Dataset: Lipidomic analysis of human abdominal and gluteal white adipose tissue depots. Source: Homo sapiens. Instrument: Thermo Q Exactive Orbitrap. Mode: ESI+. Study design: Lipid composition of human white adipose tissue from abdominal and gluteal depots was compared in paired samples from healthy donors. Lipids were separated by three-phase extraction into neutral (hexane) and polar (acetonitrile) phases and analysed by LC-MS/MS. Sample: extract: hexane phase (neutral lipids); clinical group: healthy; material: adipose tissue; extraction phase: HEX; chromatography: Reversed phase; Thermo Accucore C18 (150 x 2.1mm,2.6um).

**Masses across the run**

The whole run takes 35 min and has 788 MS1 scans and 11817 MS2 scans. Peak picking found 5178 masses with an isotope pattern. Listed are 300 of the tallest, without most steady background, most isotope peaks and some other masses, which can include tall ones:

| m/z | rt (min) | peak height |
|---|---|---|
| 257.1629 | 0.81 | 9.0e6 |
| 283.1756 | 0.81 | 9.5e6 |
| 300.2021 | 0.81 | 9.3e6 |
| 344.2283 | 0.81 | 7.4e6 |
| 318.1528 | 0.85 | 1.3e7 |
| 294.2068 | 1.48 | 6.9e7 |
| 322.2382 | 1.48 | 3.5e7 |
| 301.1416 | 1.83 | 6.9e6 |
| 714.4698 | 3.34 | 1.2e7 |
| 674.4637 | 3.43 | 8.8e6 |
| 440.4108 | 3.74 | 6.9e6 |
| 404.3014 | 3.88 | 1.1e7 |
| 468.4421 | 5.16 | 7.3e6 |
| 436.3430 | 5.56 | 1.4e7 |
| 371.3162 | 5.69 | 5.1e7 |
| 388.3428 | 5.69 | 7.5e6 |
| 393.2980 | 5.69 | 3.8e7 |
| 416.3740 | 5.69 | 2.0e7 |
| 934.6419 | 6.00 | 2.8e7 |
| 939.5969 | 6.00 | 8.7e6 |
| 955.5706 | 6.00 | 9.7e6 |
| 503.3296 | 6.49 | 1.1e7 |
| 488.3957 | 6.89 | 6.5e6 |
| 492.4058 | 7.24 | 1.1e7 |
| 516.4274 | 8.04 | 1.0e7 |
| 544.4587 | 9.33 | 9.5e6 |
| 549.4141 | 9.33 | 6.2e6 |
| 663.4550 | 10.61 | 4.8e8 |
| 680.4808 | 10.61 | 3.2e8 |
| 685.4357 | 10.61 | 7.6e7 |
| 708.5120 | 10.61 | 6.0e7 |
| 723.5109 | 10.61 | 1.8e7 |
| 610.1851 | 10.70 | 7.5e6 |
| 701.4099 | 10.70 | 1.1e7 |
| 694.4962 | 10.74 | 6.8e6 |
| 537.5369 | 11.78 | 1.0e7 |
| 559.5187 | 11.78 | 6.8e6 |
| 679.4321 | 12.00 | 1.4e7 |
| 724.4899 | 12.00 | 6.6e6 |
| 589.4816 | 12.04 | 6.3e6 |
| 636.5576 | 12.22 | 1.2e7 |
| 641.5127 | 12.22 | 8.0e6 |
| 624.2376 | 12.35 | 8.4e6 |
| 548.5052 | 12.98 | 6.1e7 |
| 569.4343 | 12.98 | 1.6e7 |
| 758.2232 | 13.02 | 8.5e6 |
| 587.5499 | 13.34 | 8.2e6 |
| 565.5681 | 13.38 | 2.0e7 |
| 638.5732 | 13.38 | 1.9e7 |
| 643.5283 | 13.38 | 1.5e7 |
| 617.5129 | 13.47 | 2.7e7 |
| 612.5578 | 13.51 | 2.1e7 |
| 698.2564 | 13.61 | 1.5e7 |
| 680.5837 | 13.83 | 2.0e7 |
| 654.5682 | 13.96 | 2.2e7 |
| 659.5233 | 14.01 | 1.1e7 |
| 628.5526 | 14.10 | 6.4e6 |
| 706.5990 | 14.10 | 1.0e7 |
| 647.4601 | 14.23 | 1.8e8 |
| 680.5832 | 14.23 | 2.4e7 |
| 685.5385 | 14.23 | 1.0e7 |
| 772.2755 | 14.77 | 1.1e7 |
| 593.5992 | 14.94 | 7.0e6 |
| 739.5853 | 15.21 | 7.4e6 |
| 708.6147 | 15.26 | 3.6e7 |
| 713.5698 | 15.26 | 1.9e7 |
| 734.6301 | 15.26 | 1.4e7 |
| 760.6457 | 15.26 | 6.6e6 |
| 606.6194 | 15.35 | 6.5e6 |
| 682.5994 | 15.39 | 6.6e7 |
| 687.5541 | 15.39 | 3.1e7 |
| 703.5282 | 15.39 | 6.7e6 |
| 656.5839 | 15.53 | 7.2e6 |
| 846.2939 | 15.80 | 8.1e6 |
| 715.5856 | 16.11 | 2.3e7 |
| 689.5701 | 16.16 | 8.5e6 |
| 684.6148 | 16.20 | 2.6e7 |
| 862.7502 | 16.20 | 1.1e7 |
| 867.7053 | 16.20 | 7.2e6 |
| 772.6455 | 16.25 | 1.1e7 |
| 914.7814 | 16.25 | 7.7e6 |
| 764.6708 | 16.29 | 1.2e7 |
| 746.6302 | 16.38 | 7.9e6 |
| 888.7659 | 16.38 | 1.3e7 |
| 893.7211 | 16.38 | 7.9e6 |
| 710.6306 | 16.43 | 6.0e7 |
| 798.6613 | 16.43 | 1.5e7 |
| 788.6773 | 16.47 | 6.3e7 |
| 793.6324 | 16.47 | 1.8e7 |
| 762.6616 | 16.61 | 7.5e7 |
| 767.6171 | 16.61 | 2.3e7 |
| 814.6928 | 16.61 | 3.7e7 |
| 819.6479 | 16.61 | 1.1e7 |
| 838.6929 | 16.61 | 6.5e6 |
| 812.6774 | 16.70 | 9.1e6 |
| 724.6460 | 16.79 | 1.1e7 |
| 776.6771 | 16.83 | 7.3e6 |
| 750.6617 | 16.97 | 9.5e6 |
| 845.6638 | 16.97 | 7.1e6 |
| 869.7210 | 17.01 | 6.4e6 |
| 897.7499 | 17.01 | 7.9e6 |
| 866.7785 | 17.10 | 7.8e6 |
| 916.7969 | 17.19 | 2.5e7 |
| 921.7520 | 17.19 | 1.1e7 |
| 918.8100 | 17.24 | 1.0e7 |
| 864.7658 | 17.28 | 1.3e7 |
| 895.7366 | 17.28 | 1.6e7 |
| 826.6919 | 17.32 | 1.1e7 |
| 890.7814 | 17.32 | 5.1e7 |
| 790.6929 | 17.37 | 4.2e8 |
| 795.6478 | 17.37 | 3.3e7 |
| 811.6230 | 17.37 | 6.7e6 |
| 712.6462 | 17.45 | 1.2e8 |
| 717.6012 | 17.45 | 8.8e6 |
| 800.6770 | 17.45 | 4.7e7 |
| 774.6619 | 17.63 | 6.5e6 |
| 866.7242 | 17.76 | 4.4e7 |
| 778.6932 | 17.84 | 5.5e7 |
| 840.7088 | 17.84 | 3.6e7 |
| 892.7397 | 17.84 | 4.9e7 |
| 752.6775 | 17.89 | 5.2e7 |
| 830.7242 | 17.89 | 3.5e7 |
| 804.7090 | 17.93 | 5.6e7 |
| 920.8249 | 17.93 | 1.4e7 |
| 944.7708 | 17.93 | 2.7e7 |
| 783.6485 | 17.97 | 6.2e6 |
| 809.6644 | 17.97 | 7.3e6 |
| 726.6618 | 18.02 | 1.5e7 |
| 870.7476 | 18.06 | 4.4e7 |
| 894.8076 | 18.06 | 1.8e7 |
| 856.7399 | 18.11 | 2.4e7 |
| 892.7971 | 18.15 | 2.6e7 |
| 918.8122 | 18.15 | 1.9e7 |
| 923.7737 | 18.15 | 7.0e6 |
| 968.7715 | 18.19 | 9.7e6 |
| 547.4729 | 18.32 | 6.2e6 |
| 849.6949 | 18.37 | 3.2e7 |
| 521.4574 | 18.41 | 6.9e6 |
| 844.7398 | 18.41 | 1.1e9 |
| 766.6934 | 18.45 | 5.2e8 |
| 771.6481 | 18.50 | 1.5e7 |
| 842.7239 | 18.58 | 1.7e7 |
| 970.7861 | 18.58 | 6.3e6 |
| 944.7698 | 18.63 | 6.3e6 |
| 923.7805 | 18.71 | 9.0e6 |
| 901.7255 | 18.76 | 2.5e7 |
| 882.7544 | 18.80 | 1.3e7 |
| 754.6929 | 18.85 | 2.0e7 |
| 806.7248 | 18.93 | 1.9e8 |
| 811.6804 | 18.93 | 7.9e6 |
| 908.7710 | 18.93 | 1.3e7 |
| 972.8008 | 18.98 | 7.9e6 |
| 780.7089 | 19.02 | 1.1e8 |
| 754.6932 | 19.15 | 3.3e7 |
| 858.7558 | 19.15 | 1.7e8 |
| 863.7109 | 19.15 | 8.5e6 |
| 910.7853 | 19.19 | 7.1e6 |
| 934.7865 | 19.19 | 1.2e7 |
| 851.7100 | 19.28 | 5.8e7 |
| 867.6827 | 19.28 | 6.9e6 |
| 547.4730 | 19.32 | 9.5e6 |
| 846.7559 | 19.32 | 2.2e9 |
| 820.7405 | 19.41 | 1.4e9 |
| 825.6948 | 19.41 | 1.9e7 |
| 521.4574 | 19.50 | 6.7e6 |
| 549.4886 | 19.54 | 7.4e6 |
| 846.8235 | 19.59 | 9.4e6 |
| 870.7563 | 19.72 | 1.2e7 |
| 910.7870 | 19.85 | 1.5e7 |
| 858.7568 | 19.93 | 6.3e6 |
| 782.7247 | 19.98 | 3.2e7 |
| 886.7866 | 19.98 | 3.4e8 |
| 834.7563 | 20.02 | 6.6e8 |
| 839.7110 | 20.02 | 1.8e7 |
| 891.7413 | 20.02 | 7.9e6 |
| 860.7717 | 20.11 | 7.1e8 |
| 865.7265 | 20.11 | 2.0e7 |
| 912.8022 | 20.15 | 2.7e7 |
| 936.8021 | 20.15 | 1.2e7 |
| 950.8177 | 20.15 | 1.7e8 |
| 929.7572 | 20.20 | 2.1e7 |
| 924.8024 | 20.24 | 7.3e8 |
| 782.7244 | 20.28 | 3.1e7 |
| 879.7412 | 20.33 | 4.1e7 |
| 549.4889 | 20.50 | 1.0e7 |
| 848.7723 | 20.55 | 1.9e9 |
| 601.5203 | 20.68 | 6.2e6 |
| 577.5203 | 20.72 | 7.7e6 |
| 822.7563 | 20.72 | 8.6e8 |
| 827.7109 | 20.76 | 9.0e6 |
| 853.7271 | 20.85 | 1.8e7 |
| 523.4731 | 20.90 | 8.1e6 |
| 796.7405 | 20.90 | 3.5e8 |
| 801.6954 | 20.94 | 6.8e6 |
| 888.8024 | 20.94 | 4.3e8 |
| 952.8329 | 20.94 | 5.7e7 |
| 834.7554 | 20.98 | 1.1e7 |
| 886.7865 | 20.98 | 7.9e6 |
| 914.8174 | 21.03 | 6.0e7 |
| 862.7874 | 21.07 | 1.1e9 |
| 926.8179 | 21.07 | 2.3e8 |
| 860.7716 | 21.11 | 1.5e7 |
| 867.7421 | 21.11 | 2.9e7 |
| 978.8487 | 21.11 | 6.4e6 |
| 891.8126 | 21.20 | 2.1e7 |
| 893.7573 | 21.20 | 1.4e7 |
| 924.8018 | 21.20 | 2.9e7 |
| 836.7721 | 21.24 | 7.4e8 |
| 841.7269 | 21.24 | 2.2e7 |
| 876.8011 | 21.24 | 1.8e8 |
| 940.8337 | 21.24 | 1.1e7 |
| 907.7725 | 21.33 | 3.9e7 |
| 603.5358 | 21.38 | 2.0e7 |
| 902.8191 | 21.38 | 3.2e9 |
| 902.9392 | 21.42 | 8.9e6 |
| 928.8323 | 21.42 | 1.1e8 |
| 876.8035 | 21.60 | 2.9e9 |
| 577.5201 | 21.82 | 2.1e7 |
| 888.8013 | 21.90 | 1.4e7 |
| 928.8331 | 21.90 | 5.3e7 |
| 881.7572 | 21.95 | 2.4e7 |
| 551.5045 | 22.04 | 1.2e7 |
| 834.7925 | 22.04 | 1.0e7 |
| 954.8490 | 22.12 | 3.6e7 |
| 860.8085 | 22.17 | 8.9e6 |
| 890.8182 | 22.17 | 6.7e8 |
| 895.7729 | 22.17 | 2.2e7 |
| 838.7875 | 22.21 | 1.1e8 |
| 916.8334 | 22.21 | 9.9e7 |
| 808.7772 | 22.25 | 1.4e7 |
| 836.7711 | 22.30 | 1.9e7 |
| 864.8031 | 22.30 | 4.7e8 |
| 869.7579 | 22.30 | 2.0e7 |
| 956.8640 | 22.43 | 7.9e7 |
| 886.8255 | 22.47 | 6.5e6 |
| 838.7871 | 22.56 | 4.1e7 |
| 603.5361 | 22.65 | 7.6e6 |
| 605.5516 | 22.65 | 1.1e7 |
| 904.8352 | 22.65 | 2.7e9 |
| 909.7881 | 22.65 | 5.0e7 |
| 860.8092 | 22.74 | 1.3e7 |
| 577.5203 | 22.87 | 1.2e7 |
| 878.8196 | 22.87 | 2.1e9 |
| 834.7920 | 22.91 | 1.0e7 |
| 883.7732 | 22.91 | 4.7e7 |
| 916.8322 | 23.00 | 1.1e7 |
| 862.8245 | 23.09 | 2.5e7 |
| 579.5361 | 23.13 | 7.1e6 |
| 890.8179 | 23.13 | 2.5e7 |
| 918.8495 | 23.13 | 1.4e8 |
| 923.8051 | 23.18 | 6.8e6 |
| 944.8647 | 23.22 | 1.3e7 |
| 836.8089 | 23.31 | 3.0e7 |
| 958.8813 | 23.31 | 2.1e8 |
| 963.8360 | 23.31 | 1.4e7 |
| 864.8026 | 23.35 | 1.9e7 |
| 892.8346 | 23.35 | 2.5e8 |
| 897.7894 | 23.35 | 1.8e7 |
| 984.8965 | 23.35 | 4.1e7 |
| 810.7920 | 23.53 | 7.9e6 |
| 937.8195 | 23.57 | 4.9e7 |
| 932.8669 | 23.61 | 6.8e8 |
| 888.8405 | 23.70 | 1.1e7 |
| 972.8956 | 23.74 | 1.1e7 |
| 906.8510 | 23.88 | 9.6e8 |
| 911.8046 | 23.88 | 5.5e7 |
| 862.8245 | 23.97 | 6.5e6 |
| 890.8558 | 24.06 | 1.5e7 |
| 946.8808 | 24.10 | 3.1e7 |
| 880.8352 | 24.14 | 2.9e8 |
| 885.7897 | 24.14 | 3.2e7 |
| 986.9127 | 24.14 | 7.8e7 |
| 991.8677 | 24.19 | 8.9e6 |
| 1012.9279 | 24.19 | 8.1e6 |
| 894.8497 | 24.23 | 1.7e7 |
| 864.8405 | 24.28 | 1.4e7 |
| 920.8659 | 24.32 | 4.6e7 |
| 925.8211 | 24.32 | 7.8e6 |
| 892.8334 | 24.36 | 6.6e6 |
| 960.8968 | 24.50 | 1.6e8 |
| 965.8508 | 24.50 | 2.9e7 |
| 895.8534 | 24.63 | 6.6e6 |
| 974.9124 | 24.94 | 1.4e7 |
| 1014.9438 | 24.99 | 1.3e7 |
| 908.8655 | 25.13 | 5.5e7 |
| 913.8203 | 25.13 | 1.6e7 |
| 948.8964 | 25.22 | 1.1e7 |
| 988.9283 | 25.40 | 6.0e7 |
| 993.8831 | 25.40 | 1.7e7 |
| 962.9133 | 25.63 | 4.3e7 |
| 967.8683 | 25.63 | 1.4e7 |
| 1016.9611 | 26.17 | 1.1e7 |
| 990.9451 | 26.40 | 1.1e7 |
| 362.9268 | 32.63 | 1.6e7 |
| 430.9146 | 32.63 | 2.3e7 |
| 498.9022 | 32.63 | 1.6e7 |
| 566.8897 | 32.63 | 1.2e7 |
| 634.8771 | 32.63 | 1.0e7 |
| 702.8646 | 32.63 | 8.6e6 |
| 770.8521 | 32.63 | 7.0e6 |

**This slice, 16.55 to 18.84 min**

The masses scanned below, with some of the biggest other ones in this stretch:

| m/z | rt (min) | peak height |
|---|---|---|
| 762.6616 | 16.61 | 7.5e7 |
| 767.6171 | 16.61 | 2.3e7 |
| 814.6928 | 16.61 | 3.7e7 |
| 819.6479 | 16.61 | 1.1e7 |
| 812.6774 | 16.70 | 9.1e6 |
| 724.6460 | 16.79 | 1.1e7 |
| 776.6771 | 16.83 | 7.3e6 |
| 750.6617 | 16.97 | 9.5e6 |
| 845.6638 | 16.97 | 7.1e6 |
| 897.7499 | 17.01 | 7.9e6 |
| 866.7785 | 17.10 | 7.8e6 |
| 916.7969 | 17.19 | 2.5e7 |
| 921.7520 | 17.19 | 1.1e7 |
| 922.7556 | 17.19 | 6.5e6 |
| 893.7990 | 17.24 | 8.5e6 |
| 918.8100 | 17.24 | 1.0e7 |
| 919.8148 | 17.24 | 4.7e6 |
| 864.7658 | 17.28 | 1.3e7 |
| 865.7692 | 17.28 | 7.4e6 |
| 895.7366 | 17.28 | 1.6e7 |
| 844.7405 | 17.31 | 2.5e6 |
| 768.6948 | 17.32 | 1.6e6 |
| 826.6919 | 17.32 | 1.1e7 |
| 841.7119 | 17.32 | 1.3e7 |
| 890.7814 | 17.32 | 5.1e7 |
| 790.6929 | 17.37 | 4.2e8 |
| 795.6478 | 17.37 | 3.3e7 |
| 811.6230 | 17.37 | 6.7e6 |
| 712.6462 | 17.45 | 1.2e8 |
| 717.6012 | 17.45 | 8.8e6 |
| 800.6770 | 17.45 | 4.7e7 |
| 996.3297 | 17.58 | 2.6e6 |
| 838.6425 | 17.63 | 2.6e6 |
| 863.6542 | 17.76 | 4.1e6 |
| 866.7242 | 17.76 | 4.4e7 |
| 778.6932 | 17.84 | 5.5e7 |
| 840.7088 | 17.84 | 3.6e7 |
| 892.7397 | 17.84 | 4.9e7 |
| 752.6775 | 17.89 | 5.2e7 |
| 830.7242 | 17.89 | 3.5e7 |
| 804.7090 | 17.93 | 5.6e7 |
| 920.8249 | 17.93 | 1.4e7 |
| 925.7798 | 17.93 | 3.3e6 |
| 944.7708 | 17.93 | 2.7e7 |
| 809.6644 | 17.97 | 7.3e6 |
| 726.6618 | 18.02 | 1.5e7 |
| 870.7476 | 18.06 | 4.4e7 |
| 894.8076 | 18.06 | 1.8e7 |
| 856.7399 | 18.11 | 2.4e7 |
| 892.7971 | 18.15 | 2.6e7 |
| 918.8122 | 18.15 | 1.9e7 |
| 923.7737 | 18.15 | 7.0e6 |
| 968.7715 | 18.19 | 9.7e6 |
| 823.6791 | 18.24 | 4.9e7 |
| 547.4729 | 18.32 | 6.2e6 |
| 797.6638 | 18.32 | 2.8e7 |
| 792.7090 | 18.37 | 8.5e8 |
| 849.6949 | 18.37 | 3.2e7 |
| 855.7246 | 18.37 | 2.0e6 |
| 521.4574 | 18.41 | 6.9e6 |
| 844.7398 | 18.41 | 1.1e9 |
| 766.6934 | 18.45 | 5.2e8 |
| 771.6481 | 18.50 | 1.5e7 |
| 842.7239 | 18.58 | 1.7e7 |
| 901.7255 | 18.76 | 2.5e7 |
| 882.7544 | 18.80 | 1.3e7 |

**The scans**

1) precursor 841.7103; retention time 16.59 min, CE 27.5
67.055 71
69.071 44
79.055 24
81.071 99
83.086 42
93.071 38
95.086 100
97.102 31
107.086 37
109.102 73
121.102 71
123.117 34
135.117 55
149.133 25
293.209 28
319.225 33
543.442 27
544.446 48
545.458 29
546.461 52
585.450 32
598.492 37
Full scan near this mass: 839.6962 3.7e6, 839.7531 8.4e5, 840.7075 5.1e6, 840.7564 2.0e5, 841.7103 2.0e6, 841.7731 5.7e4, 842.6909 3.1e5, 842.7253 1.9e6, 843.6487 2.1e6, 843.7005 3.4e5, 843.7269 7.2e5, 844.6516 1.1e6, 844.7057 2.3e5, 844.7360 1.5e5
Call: Tentative composition C53H94NO6+.

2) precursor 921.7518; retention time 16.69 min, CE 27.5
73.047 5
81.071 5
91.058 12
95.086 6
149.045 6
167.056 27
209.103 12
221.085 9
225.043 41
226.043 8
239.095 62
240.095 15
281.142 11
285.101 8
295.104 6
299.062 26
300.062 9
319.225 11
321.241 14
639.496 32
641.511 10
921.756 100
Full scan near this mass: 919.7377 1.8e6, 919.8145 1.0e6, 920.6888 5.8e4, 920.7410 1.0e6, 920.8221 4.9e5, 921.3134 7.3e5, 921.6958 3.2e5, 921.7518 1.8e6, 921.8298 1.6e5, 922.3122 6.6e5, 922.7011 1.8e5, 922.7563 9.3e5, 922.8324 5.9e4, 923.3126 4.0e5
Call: Tentative composition C57H102NaO7+. This scan alone may not settle the call.

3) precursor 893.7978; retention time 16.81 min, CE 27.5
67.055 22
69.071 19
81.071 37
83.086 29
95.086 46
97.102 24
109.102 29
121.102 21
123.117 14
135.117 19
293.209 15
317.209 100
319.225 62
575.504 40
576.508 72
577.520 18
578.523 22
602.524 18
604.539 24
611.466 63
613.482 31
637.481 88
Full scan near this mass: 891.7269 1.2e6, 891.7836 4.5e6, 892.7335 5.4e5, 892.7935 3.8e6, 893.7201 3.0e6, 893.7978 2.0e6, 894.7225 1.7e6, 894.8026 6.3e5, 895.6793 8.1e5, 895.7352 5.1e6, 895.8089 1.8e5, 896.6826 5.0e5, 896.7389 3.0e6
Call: Tentative composition C55H106NO7+. What was isolated is the M+1 isotope of that ion. The spectrum may be mixed.

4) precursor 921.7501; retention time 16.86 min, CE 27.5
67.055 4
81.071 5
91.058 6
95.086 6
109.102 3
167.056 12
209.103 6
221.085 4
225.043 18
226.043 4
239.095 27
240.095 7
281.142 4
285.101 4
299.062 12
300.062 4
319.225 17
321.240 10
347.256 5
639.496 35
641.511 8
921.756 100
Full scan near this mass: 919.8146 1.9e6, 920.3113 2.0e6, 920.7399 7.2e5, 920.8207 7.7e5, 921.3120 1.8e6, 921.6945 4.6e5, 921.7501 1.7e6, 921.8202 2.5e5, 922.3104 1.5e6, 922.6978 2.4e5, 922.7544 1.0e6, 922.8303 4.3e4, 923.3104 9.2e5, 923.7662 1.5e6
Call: Tentative composition C57H102NaO7+. This scan alone may not settle the call. The spectrum may be mixed.

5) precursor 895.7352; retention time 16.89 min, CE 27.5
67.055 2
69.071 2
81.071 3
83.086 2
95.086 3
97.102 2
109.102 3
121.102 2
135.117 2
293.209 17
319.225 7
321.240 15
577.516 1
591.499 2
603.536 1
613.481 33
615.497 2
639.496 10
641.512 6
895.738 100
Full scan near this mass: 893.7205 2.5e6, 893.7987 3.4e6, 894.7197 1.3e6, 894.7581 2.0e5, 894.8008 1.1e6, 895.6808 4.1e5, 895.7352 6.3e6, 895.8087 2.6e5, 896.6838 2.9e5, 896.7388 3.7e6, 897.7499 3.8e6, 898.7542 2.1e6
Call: Tentative composition C55H100NaO7+.
Fragment ions:
  67.055 C5H7+
  69.071 C5H9+
  81.071 C6H9+
  83.086 C6H11+
  95.086 C7H11+
  97.102 C7H13+
  109.102 C8H13+
  319.225 C18H32NaO3+
  321.240 C18H34NaO3+
  591.499 C35H68NaO5+
  613.481 C37H66NaO5+
  615.497 C37H68NaO5+
  895.738 C55H100NaO7+ precursor

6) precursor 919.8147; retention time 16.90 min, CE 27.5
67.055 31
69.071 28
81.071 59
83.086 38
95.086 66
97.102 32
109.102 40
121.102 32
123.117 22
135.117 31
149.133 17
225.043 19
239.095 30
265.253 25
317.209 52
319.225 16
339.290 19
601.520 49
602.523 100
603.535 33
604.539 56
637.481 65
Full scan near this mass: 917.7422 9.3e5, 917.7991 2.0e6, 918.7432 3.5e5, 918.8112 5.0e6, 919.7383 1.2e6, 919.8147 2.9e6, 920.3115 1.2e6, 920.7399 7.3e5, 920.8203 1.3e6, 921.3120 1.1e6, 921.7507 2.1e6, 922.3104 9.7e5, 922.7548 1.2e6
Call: Tentative composition C57H108NO7+. What was isolated is the M+1 isotope of that ion.

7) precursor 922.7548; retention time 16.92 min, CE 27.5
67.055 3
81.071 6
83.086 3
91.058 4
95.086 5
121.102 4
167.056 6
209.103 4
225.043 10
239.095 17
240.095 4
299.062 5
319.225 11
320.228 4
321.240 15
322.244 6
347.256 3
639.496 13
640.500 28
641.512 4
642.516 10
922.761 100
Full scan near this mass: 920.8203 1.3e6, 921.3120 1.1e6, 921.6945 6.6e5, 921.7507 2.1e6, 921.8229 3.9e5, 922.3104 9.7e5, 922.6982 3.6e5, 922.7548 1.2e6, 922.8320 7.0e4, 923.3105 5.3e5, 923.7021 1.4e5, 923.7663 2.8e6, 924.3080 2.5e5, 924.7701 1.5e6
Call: Tentative composition C57H102NaO7+. What was isolated is the M+1 isotope of that ion. The spectrum may be mixed.

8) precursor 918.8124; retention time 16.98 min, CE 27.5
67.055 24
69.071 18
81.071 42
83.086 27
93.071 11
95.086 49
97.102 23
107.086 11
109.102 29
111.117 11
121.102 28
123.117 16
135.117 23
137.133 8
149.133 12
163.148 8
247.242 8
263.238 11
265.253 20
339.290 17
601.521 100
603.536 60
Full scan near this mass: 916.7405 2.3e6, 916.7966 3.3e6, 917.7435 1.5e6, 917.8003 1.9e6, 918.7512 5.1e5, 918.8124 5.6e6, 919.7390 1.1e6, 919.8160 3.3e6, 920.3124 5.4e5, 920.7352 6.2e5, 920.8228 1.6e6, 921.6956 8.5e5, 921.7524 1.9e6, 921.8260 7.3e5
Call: Tentative composition C57H108NO7+.
Fragment ions:
  67.055 C5H7+
  69.071 C5H9+
  81.071 C6H9+
  83.086 C6H11+
  93.071 C7H9+
  95.086 C7H11+
  97.102 C7H13+
  107.086 C8H11+
  109.102 C8H13+
  111.117 C8H15+
  163.148 C12H19+
  247.242 C18H31+
  263.238 C18H31O+
  265.253 C18H33O+
  339.290 C21H39O3+
  601.521 C39H69O4+
  603.536 C39H71O4+

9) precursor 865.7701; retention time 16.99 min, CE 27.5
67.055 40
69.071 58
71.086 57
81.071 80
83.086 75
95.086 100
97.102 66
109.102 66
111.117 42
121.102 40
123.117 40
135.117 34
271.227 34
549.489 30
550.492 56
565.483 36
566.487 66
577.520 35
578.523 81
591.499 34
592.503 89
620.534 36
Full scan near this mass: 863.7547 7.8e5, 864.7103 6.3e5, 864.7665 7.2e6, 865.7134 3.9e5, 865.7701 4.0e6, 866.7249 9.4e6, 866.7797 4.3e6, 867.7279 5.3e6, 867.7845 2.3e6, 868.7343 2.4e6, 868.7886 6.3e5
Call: Tentative composition C53H102NO7+.

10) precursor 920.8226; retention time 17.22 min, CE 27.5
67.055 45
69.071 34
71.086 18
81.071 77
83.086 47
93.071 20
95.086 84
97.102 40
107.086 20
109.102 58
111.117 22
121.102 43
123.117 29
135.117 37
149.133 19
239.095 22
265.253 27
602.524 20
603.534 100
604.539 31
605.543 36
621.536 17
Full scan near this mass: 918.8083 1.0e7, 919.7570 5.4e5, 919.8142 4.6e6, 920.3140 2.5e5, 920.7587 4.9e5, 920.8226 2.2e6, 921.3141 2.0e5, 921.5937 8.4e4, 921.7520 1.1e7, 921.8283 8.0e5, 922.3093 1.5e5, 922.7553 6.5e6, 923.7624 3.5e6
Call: Fragments with one fitting formula: 111.117 C8H15+, 109.102 C8H13+, 107.086 C8H11+, 97.102 C7H13+, 95.086 C7H11+, 93.071 C7H9+, 83.086 C6H11+, 81.071 C6H9+, 71.086 C5H11+, 69.071 C5H9+, 67.055 C5H7+. No confident formula. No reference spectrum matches.

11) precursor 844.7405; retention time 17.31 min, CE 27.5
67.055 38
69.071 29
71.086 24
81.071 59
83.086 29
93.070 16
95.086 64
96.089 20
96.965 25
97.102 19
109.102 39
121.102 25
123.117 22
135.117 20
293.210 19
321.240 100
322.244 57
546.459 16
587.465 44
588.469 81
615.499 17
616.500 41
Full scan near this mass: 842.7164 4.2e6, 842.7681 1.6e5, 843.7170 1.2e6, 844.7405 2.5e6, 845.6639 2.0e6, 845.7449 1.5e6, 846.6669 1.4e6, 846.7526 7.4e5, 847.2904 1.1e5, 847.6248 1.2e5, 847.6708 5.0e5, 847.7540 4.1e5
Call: Tentative composition C53H98NO6+.

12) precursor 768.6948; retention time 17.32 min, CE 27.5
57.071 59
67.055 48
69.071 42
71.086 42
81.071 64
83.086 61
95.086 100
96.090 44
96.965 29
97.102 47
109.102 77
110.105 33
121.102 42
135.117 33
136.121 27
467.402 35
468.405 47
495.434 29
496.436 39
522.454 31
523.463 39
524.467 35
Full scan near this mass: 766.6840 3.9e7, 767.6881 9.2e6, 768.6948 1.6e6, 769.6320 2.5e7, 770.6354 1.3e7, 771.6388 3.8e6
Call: Fragments with one fitting formula: 109.102 C8H13+, 97.102 C7H13+, 95.086 C7H11+, 83.086 C6H11+, 81.071 C6H9+, 71.086 C5H11+, 69.071 C5H9+, 67.055 C5H7+. No confident formula. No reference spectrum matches.

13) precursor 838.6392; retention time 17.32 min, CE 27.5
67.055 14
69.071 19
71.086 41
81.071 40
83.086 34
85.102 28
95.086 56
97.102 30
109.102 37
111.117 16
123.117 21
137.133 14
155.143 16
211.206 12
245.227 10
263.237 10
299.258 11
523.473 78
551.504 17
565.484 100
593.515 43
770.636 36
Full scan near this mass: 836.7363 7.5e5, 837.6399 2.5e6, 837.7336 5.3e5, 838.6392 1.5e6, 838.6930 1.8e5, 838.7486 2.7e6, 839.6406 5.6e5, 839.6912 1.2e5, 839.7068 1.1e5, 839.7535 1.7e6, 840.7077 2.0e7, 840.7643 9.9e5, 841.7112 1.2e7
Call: Fragments with one fitting formula: 111.117 C8H15+, 109.102 C8H13+, 97.102 C7H13+, 95.086 C7H11+, 85.102 C6H13+, 83.086 C6H11+, 81.071 C6H9+, 71.086 C5H11+, 69.071 C5H9+, 67.055 C5H7+. No confident formula. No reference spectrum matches. The spectrum may be mixed.

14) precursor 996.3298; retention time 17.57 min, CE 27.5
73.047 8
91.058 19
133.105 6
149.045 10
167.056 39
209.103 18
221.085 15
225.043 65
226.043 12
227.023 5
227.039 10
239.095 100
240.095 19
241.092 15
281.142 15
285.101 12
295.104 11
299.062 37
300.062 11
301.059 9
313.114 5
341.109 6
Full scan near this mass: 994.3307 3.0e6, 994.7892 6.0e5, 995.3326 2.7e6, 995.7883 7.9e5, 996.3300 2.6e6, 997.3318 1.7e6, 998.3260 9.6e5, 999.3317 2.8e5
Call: Likely siloxane background ion.

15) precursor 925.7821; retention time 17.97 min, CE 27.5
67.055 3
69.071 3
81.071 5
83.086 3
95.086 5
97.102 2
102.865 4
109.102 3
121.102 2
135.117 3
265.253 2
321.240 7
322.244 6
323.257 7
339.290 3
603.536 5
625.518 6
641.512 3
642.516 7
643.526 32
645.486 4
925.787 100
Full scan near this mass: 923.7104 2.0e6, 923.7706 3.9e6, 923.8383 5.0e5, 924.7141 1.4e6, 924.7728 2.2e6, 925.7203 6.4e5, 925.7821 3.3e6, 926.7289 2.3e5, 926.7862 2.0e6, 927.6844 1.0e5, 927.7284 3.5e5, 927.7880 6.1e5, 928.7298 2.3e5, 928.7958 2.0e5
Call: Fragments with one fitting formula: 109.102 C8H13+, 97.102 C7H13+, 95.086 C7H11+, 83.086 C6H11+, 81.071 C6H9+, 69.071 C5H9+, 67.055 C5H7+. No confident formula. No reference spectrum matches. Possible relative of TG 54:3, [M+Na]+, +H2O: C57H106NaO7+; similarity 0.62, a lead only.

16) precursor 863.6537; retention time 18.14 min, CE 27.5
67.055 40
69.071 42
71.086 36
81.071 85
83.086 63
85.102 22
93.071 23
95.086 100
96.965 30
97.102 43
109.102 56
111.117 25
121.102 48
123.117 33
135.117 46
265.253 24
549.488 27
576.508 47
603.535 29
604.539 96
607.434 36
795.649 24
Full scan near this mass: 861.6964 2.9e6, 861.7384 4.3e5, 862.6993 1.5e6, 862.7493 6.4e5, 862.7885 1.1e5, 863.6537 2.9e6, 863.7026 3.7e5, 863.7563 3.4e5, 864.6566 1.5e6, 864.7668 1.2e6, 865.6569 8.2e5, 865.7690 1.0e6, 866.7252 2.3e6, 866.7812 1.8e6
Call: Tentative composition C53H92KO6+.
Fragment ions:
  67.055 C5H7+
  69.071 C5H9+
  71.086 C5H11+
  81.071 C6H9+
  83.086 C6H11+
  85.102 C6H13+
  93.071 C7H9+
  95.086 C7H11+
  97.102 C7H13+
  109.102 C8H13+
  111.117 C8H15+
  265.253 C18H33O+
  576.508 C39H69K+•
  604.539 C41H73K+•

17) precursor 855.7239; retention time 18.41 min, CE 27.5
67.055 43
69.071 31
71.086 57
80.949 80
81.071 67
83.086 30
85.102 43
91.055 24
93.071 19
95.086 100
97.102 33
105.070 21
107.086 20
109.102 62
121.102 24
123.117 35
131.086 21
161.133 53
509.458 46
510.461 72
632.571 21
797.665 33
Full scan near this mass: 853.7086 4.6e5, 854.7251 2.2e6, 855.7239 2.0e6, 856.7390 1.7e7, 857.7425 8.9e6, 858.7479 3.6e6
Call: Fragments with one fitting formula: 161.133 C12H17+, 131.086 C10H11+, 109.102 C8H13+, 107.086 C8H11+, 105.070 C8H9+, 97.102 C7H13+, 95.086 C7H11+, 93.071 C7H9+, 91.055 C7H7+, 85.102 C6H13+, 83.086 C6H11+, 81.071 C6H9+, 71.086 C5H11+, 69.071 C5H9+, 67.055 C5H7+. No confident formula. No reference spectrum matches.

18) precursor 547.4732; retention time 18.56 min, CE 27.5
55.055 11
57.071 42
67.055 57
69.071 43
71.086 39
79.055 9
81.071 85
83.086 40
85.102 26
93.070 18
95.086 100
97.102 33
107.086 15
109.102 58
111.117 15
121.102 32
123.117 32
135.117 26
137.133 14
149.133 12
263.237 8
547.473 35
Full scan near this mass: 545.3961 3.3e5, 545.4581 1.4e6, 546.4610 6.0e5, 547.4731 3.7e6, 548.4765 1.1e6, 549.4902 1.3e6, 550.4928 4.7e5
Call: The ion is C35H63O4+. Likely class: Glycerolipids.
Fragment ions:
  55.055 C4H7+
  57.071 C4H9+
  67.055 C5H7+
  69.071 C5H9+
  71.086 C5H11+
  79.055 C6H7+
  81.071 C6H9+
  83.086 C6H11+
  85.102 C6H13+
  93.070 C7H9+
  95.086 C7H11+
  97.102 C7H13+
  107.086 C8H11+
  109.102 C8H13+
  111.117 C8H15+
  263.237 C18H31O+
  547.473 C35H63O4+ precursor

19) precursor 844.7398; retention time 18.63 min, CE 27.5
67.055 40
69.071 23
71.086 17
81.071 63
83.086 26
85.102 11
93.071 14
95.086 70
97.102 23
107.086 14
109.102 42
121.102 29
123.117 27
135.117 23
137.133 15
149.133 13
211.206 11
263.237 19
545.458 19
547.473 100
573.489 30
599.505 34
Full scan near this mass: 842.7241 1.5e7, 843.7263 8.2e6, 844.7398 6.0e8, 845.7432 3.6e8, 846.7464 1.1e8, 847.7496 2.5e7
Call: Level 3: TG 50:4 | C53H94O6 | [M+NH4]+.
Fragment ions:
  67.055 C5H7+
  69.071 C5H9+
  71.086 C5H11+
  81.071 C6H9+
  83.086 C6H11+
  85.102 C6H13+
  93.071 C7H9+
  95.086 C7H11+
  97.102 C7H13+
  107.086 C8H11+
  109.102 C8H13+
  211.206 C14H27O+
  263.237 C18H31O+
  545.458 C35H61O4+
  547.473 C35H63O4+
  573.489 C37H65O4+
  599.505 C39H67O4+

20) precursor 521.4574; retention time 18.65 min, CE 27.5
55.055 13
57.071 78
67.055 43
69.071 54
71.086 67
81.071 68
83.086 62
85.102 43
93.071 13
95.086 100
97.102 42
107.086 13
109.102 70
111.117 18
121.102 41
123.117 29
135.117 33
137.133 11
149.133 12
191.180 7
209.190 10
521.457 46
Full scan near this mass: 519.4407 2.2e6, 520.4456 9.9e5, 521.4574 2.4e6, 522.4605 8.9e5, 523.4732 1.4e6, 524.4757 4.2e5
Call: C33H61O4+; most likely C33H62O5 as [M+H-H2O]+. No structure assigned. Likely class: Glycerolipids.
Fragment ions:
  55.055 C4H7+
  57.071 C4H9+
  67.055 C5H7+
  69.071 C5H9+
  71.086 C5H11+
  81.071 C6H9+
  83.086 C6H11+
  85.102 C6H13+
  93.071 C7H9+
  95.086 C7H11+
  97.102 C7H13+
  107.086 C8H11+
  109.102 C8H13+
  111.117 C8H15+
  191.180 C14H23+
  209.190 C14H25O+
  521.457 C33H61O4+ precursor

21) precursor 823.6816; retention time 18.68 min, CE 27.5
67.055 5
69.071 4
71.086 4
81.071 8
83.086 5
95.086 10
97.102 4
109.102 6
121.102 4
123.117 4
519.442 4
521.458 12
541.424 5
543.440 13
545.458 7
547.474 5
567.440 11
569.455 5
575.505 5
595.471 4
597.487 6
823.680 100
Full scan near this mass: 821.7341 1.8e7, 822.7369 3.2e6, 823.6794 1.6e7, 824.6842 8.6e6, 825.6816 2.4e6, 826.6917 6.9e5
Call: C51H92NaO6+; most likely C51H92O6 as [M+Na]+. No structure assigned.
Fragment ions:
  67.055 C5H7+
  69.071 C5H9+
  71.086 C5H11+
  81.071 C6H9+
  83.086 C6H11+
  95.086 C7H11+
  97.102 C7H13+
  109.102 C8H13+
  541.424 C33H58NaO4+
  543.440 C33H60NaO4+
  567.440 C35H60NaO4+
  569.455 C35H62NaO4+
  595.471 C37H64NaO4+
  597.487 C37H66NaO4+
  823.680 C51H92NaO6+ precursor

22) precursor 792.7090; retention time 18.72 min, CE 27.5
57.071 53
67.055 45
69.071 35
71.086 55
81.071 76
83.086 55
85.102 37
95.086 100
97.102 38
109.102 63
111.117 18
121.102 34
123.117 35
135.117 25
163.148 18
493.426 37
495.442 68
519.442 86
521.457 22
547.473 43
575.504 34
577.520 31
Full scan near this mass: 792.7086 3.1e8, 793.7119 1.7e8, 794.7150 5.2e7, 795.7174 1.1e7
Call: Level 3: TG 46:2 | C49H90O6 | [M+NH4]+.
Fragment ions:
  57.071 C4H9+
  67.055 C5H7+
  69.071 C5H9+
  71.086 C5H11+
  81.071 C6H9+
  83.086 C6H11+
  85.102 C6H13+
  95.086 C7H11+
  97.102 C7H13+
  109.102 C8H13+
  111.117 C8H15+
  163.148 C12H19+
  493.426 C31H57O4+
  495.442 C31H59O4+
  519.442 C33H59O4+
  521.457 C33H61O4+
  547.473 C35H63O4+
  575.504 C37H67O4+
  577.520 C37H69O4+

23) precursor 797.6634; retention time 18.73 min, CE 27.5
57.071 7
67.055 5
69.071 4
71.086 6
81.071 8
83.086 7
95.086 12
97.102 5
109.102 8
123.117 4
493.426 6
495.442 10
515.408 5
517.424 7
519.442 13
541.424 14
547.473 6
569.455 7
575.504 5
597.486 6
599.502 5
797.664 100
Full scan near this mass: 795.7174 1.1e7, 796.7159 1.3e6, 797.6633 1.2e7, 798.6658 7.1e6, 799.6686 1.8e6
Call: Elutes with scan 22, and the two masses fit one molecule, C49H90O6, as [M+NH4]+ there and [M+Na]+ here. That would make the ion C49H90NaO6+.
Fragment ions:
  57.071 C4H9+
  67.055 C5H7+
  69.071 C5H9+
  71.086 C5H11+
  81.071 C6H9+
  83.086 C6H11+
  95.086 C7H11+
  97.102 C7H13+
  109.102 C8H13+
  515.408 C31H56NaO4+
  517.424 C31H58NaO4+
  541.424 C33H58NaO4+
  569.455 C35H62NaO4+
  597.486 C37H66NaO4+
  599.502 C37H68NaO4+
  797.664 C49H90NaO6+ precursor

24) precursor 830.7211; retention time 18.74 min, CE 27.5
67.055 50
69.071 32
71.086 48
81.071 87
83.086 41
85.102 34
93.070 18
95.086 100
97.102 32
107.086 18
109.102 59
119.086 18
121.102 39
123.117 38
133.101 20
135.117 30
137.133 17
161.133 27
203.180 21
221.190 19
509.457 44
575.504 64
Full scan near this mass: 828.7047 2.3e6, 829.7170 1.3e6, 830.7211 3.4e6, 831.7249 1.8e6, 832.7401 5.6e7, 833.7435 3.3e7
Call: Level 3: TG 49:4 | C52H92O6 | [M+NH4]+.
Fragment ions:
  67.055 C5H7+
  69.071 C5H9+
  71.086 C5H11+
  81.071 C6H9+
  83.086 C6H11+
  85.102 C6H13+
  93.070 C7H9+
  95.086 C7H11+
  97.102 C7H13+
  107.086 C8H11+
  109.102 C8H13+
  119.086 C9H11+
  133.101 C10H13+
  161.133 C12H17+
  203.180 C15H23+
  221.190 C15H25O+
  509.457 C32H61O4+
  575.504 C37H67O4+

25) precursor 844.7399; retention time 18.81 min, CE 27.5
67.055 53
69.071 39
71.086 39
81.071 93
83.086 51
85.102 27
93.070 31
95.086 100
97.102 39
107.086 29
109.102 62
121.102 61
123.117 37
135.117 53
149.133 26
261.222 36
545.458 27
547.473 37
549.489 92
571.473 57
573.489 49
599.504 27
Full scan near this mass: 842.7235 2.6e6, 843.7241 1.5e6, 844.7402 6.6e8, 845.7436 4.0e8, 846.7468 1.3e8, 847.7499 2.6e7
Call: [M+NH4]+ of TG 50:4, C53H94O6 (rule-based lipid annotation).
Fragment ions:
  67.055 C5H7+
  69.071 C5H9+
  71.086 C5H11+
  81.071 C6H9+
  83.086 C6H11+
  85.102 C6H13+
  93.070 C7H9+
  95.086 C7H11+
  97.102 C7H13+
  107.086 C8H11+
  109.102 C8H13+
  261.222 C18H29O+
  545.458 C35H61O4+
  547.473 C35H63O4+
  549.489 C35H65O4+
  571.473 C37H63O4+
  573.489 C37H65O4+
  599.504 C39H67O4+

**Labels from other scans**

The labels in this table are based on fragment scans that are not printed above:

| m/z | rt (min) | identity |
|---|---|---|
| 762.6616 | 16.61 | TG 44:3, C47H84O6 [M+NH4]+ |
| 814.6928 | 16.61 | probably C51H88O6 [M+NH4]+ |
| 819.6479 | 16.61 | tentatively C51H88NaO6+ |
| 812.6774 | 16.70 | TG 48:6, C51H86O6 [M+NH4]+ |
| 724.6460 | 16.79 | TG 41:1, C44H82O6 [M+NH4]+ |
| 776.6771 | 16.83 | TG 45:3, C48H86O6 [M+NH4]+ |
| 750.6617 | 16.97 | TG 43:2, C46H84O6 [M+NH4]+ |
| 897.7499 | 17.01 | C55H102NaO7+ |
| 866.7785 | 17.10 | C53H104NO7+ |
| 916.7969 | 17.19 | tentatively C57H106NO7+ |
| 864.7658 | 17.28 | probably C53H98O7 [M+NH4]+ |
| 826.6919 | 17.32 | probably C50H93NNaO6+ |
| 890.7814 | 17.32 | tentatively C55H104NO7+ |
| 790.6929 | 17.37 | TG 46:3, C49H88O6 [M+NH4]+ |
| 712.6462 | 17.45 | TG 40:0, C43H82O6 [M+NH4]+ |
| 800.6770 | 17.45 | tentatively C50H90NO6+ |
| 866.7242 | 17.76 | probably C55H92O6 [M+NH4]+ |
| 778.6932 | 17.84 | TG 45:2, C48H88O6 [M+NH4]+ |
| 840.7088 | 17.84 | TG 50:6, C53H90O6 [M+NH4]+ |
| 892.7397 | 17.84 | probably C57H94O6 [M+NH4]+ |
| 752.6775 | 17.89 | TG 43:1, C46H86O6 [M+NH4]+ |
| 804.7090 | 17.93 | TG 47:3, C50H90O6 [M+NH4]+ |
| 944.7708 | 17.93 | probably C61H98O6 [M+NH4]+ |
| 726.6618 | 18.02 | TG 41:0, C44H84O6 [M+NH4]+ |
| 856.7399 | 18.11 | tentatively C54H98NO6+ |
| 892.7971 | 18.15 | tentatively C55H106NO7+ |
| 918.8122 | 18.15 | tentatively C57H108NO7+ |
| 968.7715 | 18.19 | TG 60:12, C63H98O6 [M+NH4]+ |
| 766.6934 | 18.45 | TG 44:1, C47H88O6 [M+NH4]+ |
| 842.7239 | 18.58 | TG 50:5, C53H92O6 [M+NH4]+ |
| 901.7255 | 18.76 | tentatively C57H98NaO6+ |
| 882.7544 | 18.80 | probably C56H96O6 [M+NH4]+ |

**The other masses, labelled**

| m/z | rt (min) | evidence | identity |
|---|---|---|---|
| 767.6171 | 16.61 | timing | probably [M+Na]+ of the molecule that gives 762.6616 (TG 44:3) |
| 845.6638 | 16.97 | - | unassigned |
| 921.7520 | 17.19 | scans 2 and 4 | tentatively C57H102NaO7+ |
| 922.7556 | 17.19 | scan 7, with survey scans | probably an isotope peak of 921.7520 |
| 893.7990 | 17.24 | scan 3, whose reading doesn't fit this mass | unassigned |
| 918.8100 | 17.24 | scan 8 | tentatively C57H108NO7+ |
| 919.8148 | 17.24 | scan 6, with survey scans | probably an isotope peak of 918.8100 |
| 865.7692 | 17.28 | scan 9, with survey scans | probably an isotope peak of 864.7658 |
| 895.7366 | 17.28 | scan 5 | tentatively C55H100NaO7+ |
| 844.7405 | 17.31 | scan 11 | tentatively C53H98NO6+ |
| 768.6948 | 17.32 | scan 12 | unassigned |
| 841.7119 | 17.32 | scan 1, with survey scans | probably an isotope peak of 840.7084 |
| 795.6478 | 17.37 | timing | probably [M+Na]+ of the molecule that gives 790.6929 (TG 46:3) |
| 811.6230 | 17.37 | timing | probably [M+K]+ of the molecule that gives 790.6929 (TG 46:3) |
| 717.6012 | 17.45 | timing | probably [M+Na]+ of the molecule that gives 712.6462 (TG 40:0) |
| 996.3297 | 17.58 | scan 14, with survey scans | probably an isotope peak of 994.3304 |
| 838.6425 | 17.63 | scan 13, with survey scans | probably an isotope peak of 837.6397 |
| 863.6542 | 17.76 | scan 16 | tentatively C53H92KO6+ |
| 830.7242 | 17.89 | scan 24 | TG 49:4, C52H92O6 [M+NH4]+ |
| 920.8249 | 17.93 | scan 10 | unassigned |
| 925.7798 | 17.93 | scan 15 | unassigned |
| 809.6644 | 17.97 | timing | probably [M+Na]+ of the molecule that gives 804.7090 (TG 47:3) |
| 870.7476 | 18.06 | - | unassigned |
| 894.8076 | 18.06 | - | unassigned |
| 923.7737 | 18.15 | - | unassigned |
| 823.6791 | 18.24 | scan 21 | probably C51H92O6 [M+Na]+ |
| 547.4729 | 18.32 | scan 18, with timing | C35H63O4+, probably an in-source fragment of the molecule that gives 844.7398 (TG 50:4) |
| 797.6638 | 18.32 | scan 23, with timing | probably [M+Na]+ of the molecule that gives 792.7090 (TG 46:2) |
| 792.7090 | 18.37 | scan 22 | TG 46:2, C49H90O6 [M+NH4]+ |
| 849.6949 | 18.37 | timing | probably [M+Na]+ of the molecule that gives 844.7398 (TG 50:4) |
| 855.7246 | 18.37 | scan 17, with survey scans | probably an isotope peak of 854.7271 |
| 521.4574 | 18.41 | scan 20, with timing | C33H61O4+, probably an in-source fragment of the molecule that gives 792.7090 (TG 46:2) |
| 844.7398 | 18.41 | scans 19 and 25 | TG 50:4, C53H94O6 [M+NH4]+ |
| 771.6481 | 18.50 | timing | probably [M+Na]+ of the molecule that gives 766.6934 (TG 44:1) |

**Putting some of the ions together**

- At 16.61 min, 2 masses probably come from one molecule, TG 44:3 (C47H84O6): 762.6616 [M+NH4]+ and 767.6171 [M+Na]+.
- At 17.37 min, 3 masses probably come from one molecule, TG 46:3 (C49H88O6): 790.6929 [M+NH4]+, 795.6478 [M+Na]+ and 811.6230 [M+K]+.
- At 17.45 min, 2 masses probably come from one molecule, TG 40:0 (C43H82O6): 712.6462 [M+NH4]+ and 717.6012 [M+Na]+.
- At 17.93 min, 2 masses probably come from one molecule, TG 47:3 (C50H90O6): 804.7090 [M+NH4]+ and 809.6644 [M+Na]+.
- At 18.37 min, 3 masses probably come from one molecule, TG 46:2 (C49H90O6): 792.7090 [M+NH4]+, 797.6638 [M+Na]+ and 521.4574 fragment.
- At 18.41 min, 3 masses probably come from one molecule, TG 50:4 (C53H94O6): 844.7398 [M+NH4]+, 849.6949 [M+Na]+ and 547.4729 fragment.
- At 18.45 min, 2 masses probably come from one molecule, TG 44:1 (C47H88O6): 766.6934 [M+NH4]+ and 771.6481 [M+Na]+.